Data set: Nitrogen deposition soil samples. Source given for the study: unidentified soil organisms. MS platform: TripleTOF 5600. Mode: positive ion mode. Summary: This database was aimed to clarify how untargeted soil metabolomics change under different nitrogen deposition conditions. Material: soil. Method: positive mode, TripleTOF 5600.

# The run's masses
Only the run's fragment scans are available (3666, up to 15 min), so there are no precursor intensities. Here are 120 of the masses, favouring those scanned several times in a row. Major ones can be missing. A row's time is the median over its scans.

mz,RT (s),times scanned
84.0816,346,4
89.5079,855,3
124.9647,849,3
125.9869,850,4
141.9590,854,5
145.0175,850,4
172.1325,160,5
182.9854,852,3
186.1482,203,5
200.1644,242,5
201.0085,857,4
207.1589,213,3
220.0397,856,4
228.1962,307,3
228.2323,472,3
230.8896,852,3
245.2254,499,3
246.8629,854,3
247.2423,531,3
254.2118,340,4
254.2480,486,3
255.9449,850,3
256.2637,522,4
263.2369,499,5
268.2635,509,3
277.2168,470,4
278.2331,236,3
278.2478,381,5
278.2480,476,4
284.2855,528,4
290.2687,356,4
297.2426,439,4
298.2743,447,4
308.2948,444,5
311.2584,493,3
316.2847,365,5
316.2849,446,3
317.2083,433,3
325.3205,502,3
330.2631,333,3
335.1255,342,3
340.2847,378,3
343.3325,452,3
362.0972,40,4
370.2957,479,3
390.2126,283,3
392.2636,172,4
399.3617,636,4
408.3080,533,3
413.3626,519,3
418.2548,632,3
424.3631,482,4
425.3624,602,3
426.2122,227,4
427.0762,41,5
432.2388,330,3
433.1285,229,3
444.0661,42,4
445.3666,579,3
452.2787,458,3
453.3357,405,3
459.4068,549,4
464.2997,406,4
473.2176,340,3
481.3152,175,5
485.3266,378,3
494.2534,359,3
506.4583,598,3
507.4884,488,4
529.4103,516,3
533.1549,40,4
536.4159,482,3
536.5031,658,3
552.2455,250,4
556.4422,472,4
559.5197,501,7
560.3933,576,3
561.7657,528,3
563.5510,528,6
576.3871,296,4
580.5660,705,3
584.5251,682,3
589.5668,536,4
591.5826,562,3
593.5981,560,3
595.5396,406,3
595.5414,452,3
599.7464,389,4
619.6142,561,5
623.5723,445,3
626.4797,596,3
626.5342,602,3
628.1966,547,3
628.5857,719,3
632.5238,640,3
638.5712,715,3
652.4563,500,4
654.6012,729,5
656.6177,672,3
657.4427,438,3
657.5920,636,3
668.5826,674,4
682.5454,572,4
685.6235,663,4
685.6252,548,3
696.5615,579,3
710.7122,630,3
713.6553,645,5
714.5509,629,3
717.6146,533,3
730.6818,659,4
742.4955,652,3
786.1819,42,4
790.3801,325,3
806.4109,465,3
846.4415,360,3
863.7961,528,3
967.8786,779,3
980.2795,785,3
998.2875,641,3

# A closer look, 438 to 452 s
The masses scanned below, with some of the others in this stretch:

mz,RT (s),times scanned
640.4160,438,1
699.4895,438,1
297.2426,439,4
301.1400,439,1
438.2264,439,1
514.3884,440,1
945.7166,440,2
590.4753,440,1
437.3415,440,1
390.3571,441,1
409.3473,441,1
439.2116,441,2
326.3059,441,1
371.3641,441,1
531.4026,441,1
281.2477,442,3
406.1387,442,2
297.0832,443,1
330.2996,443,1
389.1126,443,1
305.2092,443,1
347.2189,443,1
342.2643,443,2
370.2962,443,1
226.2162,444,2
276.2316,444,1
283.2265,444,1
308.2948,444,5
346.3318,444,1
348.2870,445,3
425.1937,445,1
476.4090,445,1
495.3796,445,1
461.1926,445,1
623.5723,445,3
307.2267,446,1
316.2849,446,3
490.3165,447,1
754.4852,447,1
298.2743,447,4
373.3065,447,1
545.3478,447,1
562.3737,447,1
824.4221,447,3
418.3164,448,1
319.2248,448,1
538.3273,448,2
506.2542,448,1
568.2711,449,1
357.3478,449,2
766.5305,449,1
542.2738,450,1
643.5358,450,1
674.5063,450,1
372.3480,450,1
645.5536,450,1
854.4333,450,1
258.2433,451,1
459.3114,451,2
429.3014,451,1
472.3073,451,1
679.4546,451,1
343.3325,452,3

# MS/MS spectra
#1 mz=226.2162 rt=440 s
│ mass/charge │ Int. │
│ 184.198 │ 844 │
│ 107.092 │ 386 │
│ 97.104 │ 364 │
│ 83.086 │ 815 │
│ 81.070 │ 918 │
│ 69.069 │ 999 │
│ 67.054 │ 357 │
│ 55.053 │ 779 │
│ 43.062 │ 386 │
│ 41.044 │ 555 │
Ion C14H28NO+, likely [M+H]+ of C14H27NO; structure open. A better scan would help confirm this.
Annotated peaks: 55.053: C4H7+ (loss of C10H21NO); 67.054: C5H7+ (loss of C9H21NO); 69.069: C5H9+ (loss of C9H19NO); 81.070: C6H9+ (loss of C8H19NO); 83.086: C6H11+ (loss of C8H17NO)

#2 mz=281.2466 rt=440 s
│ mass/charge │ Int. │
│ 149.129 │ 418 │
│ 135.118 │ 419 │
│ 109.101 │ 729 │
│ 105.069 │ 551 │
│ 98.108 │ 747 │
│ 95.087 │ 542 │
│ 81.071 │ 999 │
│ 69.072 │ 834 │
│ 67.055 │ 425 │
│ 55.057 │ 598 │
The ion is C18H33O2+. Some main peaks are unassigned, so the spectrum may be mixed.

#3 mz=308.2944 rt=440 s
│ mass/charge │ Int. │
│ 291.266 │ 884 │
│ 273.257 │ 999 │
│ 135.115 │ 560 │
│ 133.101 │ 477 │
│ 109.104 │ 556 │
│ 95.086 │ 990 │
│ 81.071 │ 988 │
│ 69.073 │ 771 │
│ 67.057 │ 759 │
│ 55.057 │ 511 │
The ion is C20H38NO+. A better scan would help confirm this.

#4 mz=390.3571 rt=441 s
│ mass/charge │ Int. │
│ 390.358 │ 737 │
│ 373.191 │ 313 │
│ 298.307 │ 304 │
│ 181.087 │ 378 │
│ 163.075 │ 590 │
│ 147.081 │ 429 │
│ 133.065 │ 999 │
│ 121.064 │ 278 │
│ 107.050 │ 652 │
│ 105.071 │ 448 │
Formula: undetermined. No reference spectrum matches.

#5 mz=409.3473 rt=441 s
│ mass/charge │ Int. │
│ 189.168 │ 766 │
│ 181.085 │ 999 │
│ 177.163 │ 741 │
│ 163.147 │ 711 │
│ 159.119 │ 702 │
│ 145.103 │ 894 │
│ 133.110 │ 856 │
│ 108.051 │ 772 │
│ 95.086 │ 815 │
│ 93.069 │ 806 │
Ion formula probably C29H45O+. Possibly formed in the source.

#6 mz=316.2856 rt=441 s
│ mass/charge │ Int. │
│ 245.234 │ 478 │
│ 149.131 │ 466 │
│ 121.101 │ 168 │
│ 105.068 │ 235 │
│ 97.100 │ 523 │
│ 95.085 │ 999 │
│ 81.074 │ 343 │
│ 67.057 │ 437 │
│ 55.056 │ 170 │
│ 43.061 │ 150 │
The ion is C18H38NO3+.
Annotated peaks: 95.085: C7H11+; 97.100: C7H13+; 121.101: C9H13+

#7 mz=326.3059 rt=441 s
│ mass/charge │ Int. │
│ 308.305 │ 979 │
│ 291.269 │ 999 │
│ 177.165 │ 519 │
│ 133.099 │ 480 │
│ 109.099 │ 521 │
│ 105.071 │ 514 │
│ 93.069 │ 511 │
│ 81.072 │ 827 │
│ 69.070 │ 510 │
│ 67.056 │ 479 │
The ion is C20H40NO2+.

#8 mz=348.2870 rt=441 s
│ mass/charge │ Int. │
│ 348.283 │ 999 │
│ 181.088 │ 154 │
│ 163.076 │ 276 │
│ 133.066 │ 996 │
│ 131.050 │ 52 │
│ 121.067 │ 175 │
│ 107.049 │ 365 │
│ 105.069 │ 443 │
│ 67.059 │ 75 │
Candidate ion formulas, none certain: C22H38NO2+, score 0.50. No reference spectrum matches.

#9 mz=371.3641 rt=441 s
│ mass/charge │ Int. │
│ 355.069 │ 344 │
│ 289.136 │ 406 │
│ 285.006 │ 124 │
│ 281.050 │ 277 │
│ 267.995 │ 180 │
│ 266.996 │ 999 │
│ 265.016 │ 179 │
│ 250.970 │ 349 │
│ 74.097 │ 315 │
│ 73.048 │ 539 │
Fragments with one fitting formula: 74.097 C4H12N+. Formula: undetermined. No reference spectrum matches.

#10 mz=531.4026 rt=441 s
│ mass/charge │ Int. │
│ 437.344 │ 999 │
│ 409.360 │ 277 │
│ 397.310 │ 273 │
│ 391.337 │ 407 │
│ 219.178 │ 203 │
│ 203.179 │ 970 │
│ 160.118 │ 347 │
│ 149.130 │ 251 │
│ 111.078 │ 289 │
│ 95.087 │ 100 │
Ion formula probably C33H55O5+.
Possible structures for C33H54O5 [M+H]+ (probability): CC1(C)CCC2(C(=O)OCCCO)CCC3(C)C(=CCC4C5(C)CC(O)C(O)C(C)(C)C5CCC43C)C2C1 (27%); CCOCOC(=O)C12CCC(C)C(C)C1C1=CCC3C4(C)CC(O)CC(C)(CO)C4CCC3(C)C1(C)CC2 (11%); CCOCOC(=O)C12CCC(C)C(C)C1C1=CCC3C4(C)CCC(O)C(C)(CO)C4CCC3(C)C1(C)CC2 (4%); COCCOC(=O)C12CCC(C)(C)CC1C1=CCC3C4(C)CCC(O)C(C)(CO)C4CCC3(C)C1(C)CC2 (3%); not listed (55%)
Annotated peaks: 203.179: C15H23+; 397.310: C27H41O2+ (loss of C6H14O3); 437.344: C30H45O2+

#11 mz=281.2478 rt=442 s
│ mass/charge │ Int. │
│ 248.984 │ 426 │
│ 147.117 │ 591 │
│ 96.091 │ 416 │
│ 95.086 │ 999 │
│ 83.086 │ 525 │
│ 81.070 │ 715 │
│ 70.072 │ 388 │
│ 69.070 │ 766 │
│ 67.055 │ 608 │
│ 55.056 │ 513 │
The ion is C18H33O2+.

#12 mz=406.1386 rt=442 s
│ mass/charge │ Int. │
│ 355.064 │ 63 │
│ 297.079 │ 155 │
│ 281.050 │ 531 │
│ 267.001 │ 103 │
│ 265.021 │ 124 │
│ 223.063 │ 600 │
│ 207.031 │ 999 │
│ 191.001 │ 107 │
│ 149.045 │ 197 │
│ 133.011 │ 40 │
Reads as siloxane background ion.

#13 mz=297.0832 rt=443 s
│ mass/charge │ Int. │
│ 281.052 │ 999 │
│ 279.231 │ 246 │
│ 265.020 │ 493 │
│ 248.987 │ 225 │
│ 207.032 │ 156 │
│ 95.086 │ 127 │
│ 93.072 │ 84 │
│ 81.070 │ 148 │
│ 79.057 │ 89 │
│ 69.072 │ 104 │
Fragments with one fitting formula: 95.086 C7H11+, 81.070 C6H9+. Formula: undetermined. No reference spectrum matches.

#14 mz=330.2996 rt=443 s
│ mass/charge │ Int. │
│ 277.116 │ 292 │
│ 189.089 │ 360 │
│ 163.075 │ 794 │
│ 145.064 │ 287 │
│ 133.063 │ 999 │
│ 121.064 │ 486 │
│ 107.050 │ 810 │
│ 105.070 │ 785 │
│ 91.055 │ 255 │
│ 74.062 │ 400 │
Ion formula probably C19H40NO3+.

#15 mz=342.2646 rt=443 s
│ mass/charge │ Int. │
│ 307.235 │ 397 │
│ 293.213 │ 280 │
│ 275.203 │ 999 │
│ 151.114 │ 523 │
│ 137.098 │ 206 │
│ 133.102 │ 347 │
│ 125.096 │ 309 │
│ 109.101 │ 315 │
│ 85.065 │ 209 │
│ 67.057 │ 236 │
Ion C19H36NO4+, likely [M+NH4]+ of C19H32O4; structure open.
Annotated peaks: 85.065: C5H9O+; 109.101: C8H13+; 125.096: C8H13O+; 133.102: C10H13+; 275.203: C18H27O2+; 293.213: C18H29O3+

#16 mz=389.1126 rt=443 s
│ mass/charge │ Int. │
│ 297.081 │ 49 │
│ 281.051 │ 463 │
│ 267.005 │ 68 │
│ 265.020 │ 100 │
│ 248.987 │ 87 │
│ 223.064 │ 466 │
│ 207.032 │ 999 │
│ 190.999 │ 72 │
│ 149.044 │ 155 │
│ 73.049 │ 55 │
Reads as siloxane background ion.

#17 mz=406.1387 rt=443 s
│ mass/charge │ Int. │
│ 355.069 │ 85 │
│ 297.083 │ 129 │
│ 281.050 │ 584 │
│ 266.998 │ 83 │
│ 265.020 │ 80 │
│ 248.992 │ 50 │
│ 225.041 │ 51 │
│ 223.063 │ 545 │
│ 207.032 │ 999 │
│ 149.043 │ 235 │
Reads as siloxane background ion.

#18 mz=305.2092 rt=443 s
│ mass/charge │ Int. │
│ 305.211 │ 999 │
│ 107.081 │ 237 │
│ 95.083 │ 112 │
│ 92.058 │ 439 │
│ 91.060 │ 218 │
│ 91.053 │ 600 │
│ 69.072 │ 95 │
Ion formula probably C19H29O3+. A better scan would help confirm this.

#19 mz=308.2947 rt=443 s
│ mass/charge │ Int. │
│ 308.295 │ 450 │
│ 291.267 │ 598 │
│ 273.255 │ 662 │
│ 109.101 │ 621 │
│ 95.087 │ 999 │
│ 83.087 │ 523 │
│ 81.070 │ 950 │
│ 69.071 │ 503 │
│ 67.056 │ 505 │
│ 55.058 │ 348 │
Ion C20H38NO+, likely [M+H]+ of C20H37NO; structure open.
Annotated peaks: 81.070: C6H9+; 83.087: C6H11+; 95.087: C7H11+; 109.101: C8H13+ (loss of C12H25NO); 291.267: C20H35O+ (loss of NH3); 308.295: precursor

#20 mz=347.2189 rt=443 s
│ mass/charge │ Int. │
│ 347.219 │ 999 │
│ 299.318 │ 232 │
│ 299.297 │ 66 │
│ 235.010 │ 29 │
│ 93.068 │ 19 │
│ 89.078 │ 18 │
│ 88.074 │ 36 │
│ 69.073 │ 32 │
Comes out with scan 15, and the two masses fit one molecule, C19H32O4, as [M+NH4]+ there and [M+Na]+ here. So this ion is probably C19H32NaO4+.

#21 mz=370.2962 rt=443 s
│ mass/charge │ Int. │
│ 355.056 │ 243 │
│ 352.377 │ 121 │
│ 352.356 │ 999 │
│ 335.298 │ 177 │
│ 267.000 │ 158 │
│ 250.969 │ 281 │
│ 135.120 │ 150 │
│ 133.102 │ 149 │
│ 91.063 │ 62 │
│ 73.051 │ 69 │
Ion formula probably C21H40NO4+. This spectrum alone may not be enough to confirm it. Some main peaks are unassigned, so the spectrum may be mixed.

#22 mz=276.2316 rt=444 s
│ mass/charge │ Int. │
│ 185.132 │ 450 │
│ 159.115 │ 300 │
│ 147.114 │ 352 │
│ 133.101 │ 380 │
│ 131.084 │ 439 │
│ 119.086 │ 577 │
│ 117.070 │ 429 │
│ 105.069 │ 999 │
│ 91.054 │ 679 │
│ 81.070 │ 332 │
Ion formula probably C18H30NO+. A better scan would help confirm this.

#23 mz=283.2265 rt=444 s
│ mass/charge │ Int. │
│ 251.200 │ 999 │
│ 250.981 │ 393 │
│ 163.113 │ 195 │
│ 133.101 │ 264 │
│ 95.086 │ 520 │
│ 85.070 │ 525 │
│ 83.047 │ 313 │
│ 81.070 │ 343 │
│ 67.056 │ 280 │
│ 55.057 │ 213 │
Ion C17H31O3+, likely [M+H]+ of C17H30O3; structure open. Some main peaks are unassigned, so the spectrum may be mixed.

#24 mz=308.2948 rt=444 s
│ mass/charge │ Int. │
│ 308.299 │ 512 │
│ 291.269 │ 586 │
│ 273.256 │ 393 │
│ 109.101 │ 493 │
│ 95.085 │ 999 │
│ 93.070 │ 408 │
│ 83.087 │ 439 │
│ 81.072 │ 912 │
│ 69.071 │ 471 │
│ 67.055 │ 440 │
Mass differences fit NH3 to 291.269, H2O + NH3 to 273.256. Fragments with one fitting formula: 109.101 C8H13+, 95.085 C7H11+, 93.070 C7H9+, 83.087 C6H11+, 69.071 C5H9+, 67.055 C5H7+. Formula: undetermined. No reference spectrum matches.

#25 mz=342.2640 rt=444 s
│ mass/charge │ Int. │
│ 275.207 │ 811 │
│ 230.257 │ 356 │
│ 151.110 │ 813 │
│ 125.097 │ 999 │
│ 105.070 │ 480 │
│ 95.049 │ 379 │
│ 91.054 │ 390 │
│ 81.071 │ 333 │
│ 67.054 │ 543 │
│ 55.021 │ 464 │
The ion is C19H36NO4+.
Annotated peaks: 67.054: C5H7+; 91.054: C7H7+; 95.049: C6H7O+; 105.070: C8H9+; 125.097: C8H13O+

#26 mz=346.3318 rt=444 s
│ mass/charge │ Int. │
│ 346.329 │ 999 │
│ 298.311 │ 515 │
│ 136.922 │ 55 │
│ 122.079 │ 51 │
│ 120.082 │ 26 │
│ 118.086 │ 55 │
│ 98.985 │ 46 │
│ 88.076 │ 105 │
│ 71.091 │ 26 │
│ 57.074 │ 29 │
Tentatively N,N-bis(2-hydroxyethyl)hexadecan-1-amine oxide, CCCCCCCCCCCCCCCC[N+]([O-])(CCO)CCO or a related isomer (C20H43NO3, [M+H]+). Class: Organonitrogen compounds. A better scan would help confirm this.
Annotated peaks: 88.076: C4H10NO+; 118.086: C5H12NO2+; 298.311: C19H40NO+ (loss of CH4O2); 346.329: precursor

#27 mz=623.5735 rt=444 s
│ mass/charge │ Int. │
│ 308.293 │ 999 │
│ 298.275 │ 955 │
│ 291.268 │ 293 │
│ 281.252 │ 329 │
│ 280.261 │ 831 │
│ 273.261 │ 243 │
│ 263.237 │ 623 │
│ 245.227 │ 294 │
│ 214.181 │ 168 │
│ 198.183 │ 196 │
Formula: undetermined. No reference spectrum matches.

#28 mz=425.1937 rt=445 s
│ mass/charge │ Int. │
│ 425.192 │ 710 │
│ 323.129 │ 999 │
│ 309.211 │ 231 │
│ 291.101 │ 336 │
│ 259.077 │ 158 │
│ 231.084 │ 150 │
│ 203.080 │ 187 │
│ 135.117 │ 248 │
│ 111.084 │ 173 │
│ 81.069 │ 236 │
Fragments with one fitting formula: 135.117 C10H15+, 81.069 C6H9+. Formula: undetermined. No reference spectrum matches.

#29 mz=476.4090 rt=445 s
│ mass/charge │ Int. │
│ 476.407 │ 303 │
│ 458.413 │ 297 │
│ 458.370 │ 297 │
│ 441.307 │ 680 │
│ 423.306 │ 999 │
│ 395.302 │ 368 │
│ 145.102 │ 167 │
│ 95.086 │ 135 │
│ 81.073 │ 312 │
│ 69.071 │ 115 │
Fragments with one fitting formula: 145.102 C11H13+, 95.086 C7H11+, 69.071 C5H9+. Formula: undetermined. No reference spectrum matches.

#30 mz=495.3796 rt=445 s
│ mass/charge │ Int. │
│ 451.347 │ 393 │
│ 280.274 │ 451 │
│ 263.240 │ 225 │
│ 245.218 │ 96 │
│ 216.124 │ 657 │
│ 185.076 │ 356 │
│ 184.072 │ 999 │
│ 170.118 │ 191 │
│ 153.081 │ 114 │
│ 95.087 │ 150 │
Fragments with one fitting formula: 170.118 C9H16NO2+. Formula: undetermined. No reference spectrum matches.

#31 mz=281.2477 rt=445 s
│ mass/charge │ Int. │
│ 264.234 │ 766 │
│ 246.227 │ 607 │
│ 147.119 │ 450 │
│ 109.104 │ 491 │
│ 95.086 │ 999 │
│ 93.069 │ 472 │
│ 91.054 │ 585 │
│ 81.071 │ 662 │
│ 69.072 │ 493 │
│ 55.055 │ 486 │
The ion is C18H33O2+.

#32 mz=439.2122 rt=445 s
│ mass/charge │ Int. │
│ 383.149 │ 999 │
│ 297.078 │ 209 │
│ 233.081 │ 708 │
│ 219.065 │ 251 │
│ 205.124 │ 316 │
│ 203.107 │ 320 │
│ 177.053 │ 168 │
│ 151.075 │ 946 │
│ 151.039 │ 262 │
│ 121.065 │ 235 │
Ion C26H31O6+, likely [M+H]+ of C26H30O6; structure open.
Annotated peaks: 121.065: C8H9O+; 151.039: C8H7O3+; 151.075: C9H11O2+; 203.107: C13H15O2+; 219.065: C12H11O4+; 233.081: C13H13O4+; 297.078: C17H13O5+ (loss of C9H18O); 383.149: C22H23O6+ (loss of C4H8)

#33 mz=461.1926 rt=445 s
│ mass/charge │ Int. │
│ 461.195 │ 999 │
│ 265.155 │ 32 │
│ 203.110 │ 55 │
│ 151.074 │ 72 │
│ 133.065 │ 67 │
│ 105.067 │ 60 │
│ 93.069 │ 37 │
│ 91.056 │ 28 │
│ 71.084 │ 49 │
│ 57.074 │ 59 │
Appears at about the same time as scan 32, and the two masses fit one molecule, C26H30O6, as [M+H]+ there and [M+Na]+ here. The ion is then C26H30NaO6+.
Annotated peaks: 133.065: C9H9O+; 151.074: C7H12NaO2+; 265.155: C17H22NaO+ (loss of C9H8O5); 461.195: precursor

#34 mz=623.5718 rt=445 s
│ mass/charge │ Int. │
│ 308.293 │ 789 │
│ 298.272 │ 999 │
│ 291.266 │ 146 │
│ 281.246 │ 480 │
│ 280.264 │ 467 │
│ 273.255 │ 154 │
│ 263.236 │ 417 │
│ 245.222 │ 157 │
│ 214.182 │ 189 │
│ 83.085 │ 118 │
Candidate ion formulas, none certain: C38H75N2O4+, score 0.55. If C38H75N2O4+: fragments: 308.293 C20H38NO+, 298.272 C18H36NO2+, 281.246 C18H33O2+, 280.264 C18H34NO+, 273.255 C15H33N2O2+, 263.236 C18H31O+, 245.222 C13H29N2O2+, 214.182 C12H24NO2+, 83.085 C6H11+. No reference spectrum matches.

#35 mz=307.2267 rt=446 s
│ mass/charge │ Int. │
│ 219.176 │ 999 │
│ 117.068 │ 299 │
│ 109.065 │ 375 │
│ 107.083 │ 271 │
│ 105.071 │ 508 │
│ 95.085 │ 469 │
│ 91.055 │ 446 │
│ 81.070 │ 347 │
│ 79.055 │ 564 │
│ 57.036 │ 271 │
The ion is C19H31O3+.
Annotated peaks: 79.055: C6H7+; 81.070: C6H9+; 91.055: C7H7+; 95.085: C7H11+; 109.065: C7H9O+ (loss of C12H22O2); 219.176: C15H23O+ (loss of C4H8O2)

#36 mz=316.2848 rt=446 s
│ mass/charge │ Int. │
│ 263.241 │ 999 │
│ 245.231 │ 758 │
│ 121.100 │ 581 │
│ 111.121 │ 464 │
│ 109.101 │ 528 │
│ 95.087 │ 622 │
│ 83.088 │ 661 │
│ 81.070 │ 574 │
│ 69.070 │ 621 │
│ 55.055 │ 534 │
Ion formula probably C18H38NO3+.

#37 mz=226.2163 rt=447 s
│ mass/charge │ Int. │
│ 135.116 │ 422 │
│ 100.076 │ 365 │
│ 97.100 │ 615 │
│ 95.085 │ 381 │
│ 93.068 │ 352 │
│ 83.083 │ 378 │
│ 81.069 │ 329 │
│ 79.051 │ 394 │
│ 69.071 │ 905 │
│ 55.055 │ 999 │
The ion is C14H28NO+. A better scan would help confirm this.

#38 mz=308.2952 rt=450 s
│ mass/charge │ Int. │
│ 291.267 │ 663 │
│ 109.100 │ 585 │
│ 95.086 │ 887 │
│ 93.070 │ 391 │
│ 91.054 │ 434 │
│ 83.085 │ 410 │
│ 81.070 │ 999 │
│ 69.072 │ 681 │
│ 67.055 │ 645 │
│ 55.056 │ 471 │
Ion C20H38NO+, likely [M+H]+ of C20H37NO; structure open.
Annotated peaks: 67.055: C5H7+; 81.070: C6H9+; 83.085: C6H11+; 91.054: C7H7+; 93.070: C7H9+; 95.086: C7H11+; 291.267: C20H35O+ (loss of NH3)

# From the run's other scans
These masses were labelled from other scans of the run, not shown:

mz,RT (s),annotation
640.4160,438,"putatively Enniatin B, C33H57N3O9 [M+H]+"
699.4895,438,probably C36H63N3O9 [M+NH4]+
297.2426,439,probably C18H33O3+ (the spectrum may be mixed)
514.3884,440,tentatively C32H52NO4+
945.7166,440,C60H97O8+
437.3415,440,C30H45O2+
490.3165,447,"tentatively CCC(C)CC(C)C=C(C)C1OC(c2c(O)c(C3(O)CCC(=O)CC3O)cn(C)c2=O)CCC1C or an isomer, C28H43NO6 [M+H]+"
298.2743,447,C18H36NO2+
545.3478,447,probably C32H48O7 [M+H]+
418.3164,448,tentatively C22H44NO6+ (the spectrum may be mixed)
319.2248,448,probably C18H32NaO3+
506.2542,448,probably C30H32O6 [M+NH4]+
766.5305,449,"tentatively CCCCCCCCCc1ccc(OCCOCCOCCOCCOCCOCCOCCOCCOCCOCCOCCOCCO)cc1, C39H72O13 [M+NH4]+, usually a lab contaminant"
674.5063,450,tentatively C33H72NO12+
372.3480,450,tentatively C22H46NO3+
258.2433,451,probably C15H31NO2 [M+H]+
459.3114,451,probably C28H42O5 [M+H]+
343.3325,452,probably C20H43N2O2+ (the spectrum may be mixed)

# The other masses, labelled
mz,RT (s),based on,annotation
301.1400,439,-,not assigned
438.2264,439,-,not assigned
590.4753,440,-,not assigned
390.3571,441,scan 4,not assigned
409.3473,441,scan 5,tentatively C29H45O+
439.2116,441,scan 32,probably C26H30O6 [M+H]+
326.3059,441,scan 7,probably C20H40NO2+
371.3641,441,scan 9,not assigned
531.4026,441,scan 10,tentatively C33H55O5+
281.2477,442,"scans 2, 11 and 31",probably C18H33O2+ (the spectrum may be mixed)
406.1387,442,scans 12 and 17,probably a siloxane background ion
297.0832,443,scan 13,not assigned
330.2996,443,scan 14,tentatively C19H40NO3+
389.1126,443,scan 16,probably a siloxane background ion
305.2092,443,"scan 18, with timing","tentatively C19H29O3+, though it may just be [M+Na]+ of the molecule that gives 283.2265 (C17H30O3)"
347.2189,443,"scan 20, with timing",probably [M+Na]+ of the molecule that gives 342.2643 (C19H32O4)
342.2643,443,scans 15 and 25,probably C19H32O4 [M+NH4]+
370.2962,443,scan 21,tentatively C21H40NO4+ (the spectrum may be mixed)
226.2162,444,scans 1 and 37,probably C14H27NO [M+H]+
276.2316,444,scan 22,tentatively C18H30NO+
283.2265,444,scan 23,probably C17H30O3 [M+H]+ (the spectrum may be mixed)
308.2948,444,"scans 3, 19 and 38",probably C20H37NO [M+H]+
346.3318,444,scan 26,"tentatively N,N-bis(2-hydroxyethyl)hexadecan-1-amine oxide or an isomer, C20H43NO3 [M+H]+, usually a lab contaminant"
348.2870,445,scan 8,not assigned
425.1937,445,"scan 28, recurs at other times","not assigned (perhaps background, or a peak's tail)"
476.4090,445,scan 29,not assigned
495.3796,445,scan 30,not assigned
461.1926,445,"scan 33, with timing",probably [M+Na]+ of the molecule that gives 439.2116 (C26H30O6)
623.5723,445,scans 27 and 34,not assigned
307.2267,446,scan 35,C19H31O3+
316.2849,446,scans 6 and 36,C18H38NO3+
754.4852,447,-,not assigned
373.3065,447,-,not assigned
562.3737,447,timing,probably [M+NH4]+ of the molecule that gives 545.3478 (C32H48O7)
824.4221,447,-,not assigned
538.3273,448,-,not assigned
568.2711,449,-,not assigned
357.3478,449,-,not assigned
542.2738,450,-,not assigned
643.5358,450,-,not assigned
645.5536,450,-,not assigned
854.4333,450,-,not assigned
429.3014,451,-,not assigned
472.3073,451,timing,probably [M+H-H2O]+ of the molecule that gives 490.3165 (C28H43NO6)
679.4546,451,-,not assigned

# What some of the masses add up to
- At 441 s, 2 masses probably come from one molecule, C26H30O6: 439.2116 [M+H]+ and 461.1926 [M+Na]+.
- At 443 s, 2 masses probably come from one molecule, C19H32O4: 342.2643 [M+NH4]+ and 347.2189 [M+Na]+.
- At 447 s, 2 masses probably come from one molecule, tentatively CCC(C)CC(C)C=C(C)C1OC(c2c(O)c(C3(O)CCC(=O)CC3O)cn(C)c2=O)CCC1C or an isomer (C28H43NO6): 490.3165 [M+H]+ and 472.3073 [M+H-H2O]+.
- At 447 s, 2 masses probably come from one molecule, C32H48O7: 545.3478 [M+H]+ and 562.3737 [M+NH4]+.